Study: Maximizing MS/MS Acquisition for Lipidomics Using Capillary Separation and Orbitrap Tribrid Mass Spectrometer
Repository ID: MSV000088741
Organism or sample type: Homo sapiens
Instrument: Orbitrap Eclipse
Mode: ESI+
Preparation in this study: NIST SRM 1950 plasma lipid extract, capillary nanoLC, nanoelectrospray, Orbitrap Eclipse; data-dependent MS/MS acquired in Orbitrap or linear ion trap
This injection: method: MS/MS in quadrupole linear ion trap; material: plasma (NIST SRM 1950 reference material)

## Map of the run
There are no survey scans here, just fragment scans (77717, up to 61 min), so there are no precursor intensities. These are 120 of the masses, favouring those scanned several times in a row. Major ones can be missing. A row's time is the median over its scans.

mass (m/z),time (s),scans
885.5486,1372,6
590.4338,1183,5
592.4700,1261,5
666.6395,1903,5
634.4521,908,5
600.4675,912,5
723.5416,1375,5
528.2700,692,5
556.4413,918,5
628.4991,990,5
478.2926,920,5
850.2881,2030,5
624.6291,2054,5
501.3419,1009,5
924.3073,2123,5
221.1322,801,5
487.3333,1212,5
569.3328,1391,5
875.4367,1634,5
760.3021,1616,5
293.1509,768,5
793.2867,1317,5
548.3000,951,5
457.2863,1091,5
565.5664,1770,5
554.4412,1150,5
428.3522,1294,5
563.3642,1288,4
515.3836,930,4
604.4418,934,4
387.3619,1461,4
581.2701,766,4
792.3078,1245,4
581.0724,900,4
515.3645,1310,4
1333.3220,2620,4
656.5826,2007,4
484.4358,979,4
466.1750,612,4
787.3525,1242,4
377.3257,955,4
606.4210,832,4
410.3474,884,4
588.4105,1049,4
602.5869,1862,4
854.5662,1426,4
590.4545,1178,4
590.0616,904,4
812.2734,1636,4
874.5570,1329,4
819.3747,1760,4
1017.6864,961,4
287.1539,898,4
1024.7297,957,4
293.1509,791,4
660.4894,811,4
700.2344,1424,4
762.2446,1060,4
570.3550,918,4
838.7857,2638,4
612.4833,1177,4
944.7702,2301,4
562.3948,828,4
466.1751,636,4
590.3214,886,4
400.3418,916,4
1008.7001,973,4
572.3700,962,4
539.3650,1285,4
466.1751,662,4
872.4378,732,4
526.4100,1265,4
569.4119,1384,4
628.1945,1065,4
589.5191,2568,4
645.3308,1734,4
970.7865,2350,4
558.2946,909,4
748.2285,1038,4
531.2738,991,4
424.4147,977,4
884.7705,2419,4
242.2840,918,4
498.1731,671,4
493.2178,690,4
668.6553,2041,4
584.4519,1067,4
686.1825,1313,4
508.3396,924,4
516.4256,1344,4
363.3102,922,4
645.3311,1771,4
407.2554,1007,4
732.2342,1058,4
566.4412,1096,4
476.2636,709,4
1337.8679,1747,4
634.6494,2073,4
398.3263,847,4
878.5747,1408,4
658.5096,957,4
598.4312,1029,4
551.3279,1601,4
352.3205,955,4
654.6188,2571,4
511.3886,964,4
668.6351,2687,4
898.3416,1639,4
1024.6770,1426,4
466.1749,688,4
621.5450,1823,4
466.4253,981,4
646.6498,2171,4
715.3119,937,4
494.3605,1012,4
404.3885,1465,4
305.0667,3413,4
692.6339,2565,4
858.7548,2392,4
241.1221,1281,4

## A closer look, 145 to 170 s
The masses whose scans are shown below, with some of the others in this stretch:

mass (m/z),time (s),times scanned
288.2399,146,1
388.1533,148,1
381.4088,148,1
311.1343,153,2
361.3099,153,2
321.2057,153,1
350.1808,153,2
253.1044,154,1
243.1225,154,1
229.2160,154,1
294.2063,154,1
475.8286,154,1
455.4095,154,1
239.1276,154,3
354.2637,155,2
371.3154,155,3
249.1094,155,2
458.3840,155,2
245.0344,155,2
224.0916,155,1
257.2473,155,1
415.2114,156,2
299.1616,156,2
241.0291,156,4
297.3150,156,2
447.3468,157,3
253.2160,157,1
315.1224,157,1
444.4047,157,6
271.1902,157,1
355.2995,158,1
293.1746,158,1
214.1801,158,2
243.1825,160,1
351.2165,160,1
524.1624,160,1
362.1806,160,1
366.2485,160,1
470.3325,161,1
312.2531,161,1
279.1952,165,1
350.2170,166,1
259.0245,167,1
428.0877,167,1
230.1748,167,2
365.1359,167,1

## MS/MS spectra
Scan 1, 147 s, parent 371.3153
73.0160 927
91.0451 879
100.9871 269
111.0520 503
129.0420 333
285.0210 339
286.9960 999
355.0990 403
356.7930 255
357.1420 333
Ion formula probably C22H43O4+. Another ion of the same compound would help confirm this. Much of the strong signal is not assigned to this ion.

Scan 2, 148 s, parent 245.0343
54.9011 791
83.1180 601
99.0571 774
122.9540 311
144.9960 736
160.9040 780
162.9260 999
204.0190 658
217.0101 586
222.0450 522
No annotation.

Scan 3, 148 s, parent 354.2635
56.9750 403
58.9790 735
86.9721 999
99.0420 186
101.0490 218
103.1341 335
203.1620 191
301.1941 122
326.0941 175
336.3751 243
Ion formula probably C20H36NO4+. Much of the strong signal is not assigned to this ion.

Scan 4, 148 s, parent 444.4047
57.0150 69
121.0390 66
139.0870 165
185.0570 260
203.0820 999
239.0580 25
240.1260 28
The ion is C26H54NO4+. A better scan would help confirm this. Much of the strong signal is not assigned to this ion.

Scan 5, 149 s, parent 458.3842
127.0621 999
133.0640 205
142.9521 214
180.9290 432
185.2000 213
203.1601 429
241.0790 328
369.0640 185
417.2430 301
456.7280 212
Not annotated.

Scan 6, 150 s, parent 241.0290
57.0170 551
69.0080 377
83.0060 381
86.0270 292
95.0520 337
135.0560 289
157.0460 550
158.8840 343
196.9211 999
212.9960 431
Losses from the precursor: C2H4 to 212.9960.

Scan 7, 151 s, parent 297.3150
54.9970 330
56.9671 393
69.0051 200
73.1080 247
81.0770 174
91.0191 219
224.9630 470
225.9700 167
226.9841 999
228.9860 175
Unassigned.

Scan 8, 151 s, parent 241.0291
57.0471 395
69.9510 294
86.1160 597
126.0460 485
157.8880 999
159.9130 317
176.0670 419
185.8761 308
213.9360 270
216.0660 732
No confident match or formula.

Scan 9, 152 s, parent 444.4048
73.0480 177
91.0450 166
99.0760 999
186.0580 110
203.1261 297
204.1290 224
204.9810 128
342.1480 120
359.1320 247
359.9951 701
Ion formula probably C26H54NO4+. Much of the strong signal is not assigned to this ion.

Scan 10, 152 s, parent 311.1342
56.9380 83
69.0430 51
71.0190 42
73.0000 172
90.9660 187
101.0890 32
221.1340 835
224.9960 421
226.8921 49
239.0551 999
Likely siloxane background ion. A better scan would help confirm this. Confidence 0.93.

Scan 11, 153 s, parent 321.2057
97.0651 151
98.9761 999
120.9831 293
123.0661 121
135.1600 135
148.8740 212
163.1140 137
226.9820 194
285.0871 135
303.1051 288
Not annotated.

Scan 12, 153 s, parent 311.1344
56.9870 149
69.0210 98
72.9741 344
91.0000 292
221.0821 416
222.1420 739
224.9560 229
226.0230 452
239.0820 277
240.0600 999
Likely siloxane background ion. A better scan would help confirm this. Confidence 0.93.

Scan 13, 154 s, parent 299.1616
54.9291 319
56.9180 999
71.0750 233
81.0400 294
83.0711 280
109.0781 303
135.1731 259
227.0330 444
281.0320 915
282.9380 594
Ion formula probably C17H24NaO3+. Another ion of the same compound would help confirm this.

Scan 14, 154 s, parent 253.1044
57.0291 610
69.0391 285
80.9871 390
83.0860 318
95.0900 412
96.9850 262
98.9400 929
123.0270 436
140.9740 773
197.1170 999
Unassigned.

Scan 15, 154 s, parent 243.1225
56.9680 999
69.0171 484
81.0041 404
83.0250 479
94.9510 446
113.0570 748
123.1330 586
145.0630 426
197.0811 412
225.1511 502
Losses from the precursor: C2H6O to 197.0811.

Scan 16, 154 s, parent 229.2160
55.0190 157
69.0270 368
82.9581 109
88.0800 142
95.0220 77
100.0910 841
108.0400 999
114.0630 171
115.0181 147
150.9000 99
Ion formula probably C14H29O2+. Much of the strong signal is not assigned to this ion.

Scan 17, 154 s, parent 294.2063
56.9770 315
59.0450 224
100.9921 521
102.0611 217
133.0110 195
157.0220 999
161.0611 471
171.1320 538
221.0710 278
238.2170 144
Ion formula probably C17H28NO3+. Much of the strong signal is not assigned to this ion.

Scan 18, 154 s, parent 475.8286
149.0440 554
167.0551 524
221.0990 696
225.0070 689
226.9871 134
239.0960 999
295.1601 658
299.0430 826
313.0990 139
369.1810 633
Unknown.

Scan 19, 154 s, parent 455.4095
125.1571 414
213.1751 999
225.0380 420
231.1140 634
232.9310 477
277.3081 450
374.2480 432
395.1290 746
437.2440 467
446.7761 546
Ion formula probably C28H55O4+. Much of the strong signal is not assigned to this ion.

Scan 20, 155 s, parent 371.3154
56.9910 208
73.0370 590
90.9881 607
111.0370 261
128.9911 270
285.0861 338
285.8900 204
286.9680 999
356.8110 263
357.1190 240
Ion formula probably C22H43O4+. Another ion of the same compound would help confirm this. Much of the strong signal is not assigned to this ion.

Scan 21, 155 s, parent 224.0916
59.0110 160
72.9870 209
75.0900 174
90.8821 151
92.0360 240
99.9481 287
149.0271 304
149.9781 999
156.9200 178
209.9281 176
Ion formula probably C11H14NO4+.

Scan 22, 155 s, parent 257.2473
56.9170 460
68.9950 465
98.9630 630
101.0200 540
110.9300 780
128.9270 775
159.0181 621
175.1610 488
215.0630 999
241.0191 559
Unassigned.

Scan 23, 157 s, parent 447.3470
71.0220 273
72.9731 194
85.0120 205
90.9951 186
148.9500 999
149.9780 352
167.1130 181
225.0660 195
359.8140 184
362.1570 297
Ion formula probably C28H47O4+. Much of the strong signal is not assigned to this ion.

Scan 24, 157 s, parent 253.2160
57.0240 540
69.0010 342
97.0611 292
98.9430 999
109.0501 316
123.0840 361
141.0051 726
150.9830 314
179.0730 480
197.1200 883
Unknown.

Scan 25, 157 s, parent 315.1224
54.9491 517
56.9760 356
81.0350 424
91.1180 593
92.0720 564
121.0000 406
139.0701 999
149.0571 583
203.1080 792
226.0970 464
Unknown.

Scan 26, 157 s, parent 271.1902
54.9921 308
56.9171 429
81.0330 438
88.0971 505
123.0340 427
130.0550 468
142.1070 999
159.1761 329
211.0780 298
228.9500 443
Unassigned.

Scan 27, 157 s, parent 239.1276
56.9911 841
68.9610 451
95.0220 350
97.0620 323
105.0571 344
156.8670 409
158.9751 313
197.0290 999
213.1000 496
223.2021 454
Not annotated.

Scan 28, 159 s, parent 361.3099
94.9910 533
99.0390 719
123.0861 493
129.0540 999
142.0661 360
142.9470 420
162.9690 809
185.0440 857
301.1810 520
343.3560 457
Unassigned.

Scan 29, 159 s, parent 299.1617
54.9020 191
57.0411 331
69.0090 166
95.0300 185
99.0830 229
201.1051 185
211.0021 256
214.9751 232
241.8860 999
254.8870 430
Ion formula probably C17H24NaO3+. Another ion of the same compound would help confirm this. Much of the strong signal is not assigned to this ion.

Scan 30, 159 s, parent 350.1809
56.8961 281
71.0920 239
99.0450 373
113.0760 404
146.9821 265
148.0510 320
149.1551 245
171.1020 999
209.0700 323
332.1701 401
Ion formula probably C15H28NO8+. Much of the strong signal is not assigned to this ion.

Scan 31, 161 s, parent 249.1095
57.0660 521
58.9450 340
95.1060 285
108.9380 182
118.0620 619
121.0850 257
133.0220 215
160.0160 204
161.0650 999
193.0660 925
Ion formula probably C12H18NaO4+. A better scan would help confirm this. Much of the strong signal is not assigned to this ion.

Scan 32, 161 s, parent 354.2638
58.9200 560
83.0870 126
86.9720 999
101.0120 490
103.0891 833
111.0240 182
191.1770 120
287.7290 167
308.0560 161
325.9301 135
Ion formula probably C20H36NO4+. Much of the strong signal is not assigned to this ion.

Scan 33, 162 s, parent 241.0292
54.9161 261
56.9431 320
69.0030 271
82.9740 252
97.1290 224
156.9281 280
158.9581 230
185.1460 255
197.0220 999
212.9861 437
Ion formula probably C12H10NaO2S+. Another ion of the same compound would help confirm this. Much of the strong signal is not assigned to this ion.

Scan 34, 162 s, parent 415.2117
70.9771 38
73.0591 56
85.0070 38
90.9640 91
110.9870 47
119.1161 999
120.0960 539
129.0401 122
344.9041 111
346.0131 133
Ion formula probably C24H31O6+. A better scan would help confirm this. Much of the strong signal is not assigned to this ion.

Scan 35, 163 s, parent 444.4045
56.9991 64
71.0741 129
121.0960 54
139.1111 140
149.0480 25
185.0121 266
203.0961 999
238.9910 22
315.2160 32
The ion is C26H54NO4+. A better scan would help confirm this.

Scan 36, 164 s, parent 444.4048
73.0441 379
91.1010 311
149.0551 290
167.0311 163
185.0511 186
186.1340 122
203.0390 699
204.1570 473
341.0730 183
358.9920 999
The ion is C26H54NO4+. A better scan would help confirm this. Much of the strong signal is not assigned to this ion.

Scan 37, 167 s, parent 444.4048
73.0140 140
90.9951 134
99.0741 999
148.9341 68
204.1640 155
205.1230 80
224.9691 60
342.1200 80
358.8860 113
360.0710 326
Ion formula probably C26H54NO4+. A better scan would help confirm this. Much of the strong signal is not assigned to this ion.

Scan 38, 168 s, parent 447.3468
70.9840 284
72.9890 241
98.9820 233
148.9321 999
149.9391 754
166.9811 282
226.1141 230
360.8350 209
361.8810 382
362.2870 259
Ion formula probably C28H47O4+. Much of the strong signal is not assigned to this ion.

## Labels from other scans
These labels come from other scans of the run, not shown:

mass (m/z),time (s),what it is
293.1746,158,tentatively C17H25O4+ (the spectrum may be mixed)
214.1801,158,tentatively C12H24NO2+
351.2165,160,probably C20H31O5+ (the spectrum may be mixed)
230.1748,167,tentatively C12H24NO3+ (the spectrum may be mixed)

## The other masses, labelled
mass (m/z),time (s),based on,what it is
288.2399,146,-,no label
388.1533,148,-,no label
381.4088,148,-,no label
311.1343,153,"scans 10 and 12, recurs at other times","probably a siloxane background ion (perhaps background, or a peak's tail)"
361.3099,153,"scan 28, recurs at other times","no label (perhaps background, or a peak's tail)"
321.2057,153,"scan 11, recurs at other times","no label (perhaps background, or a peak's tail)"
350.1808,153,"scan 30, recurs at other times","tentatively C15H28NO8+ (the spectrum may be mixed) (perhaps background, or a peak's tail)"
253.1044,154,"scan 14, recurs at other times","no label (perhaps background, or a peak's tail)"
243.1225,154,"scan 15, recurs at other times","no label (perhaps background, or a peak's tail)"
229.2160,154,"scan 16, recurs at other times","tentatively C14H29O2+ (the spectrum may be mixed) (perhaps background, or a peak's tail)"
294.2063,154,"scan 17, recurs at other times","tentatively C17H28NO3+ (the spectrum may be mixed) (perhaps background, or a peak's tail)"
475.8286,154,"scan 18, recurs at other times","no label (perhaps background, or a peak's tail)"
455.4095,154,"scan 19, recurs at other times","tentatively C28H55O4+ (the spectrum may be mixed) (perhaps background, or a peak's tail)"
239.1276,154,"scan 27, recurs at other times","no label (perhaps background, or a peak's tail)"
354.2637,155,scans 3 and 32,tentatively C20H36NO4+ (the spectrum may be mixed)
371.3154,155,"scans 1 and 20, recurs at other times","tentatively C22H43O4+ (the spectrum may be mixed) (perhaps background, or a peak's tail)"
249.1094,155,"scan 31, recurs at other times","tentatively C12H18NaO4+ (the spectrum may be mixed) (perhaps background, or a peak's tail)"
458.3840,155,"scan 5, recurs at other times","no label (perhaps background, or a peak's tail)"
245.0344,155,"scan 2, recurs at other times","no label (perhaps background, or a peak's tail)"
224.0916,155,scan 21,tentatively C11H14NO4+
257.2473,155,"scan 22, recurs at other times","no label (perhaps background, or a peak's tail)"
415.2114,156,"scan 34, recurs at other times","tentatively C24H31O6+ (the spectrum may be mixed) (perhaps background, or a peak's tail)"
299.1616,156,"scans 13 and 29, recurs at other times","tentatively C17H24NaO3+ (perhaps background, or a peak's tail)"
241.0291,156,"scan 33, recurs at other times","tentatively C12H10NaO2S+ (the spectrum may be mixed) (perhaps background, or a peak's tail)"
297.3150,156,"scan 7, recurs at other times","no label (perhaps background, or a peak's tail)"
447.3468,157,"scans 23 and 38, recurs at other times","tentatively C28H47O4+ (the spectrum may be mixed) (perhaps background, or a peak's tail)"
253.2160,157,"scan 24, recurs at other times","no label (perhaps background, or a peak's tail)"
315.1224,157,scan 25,no label
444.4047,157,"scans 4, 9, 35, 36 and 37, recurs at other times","probably C26H54NO4+ (the spectrum may be mixed) (perhaps background, or a peak's tail)"
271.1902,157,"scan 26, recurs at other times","no label (perhaps background, or a peak's tail)"
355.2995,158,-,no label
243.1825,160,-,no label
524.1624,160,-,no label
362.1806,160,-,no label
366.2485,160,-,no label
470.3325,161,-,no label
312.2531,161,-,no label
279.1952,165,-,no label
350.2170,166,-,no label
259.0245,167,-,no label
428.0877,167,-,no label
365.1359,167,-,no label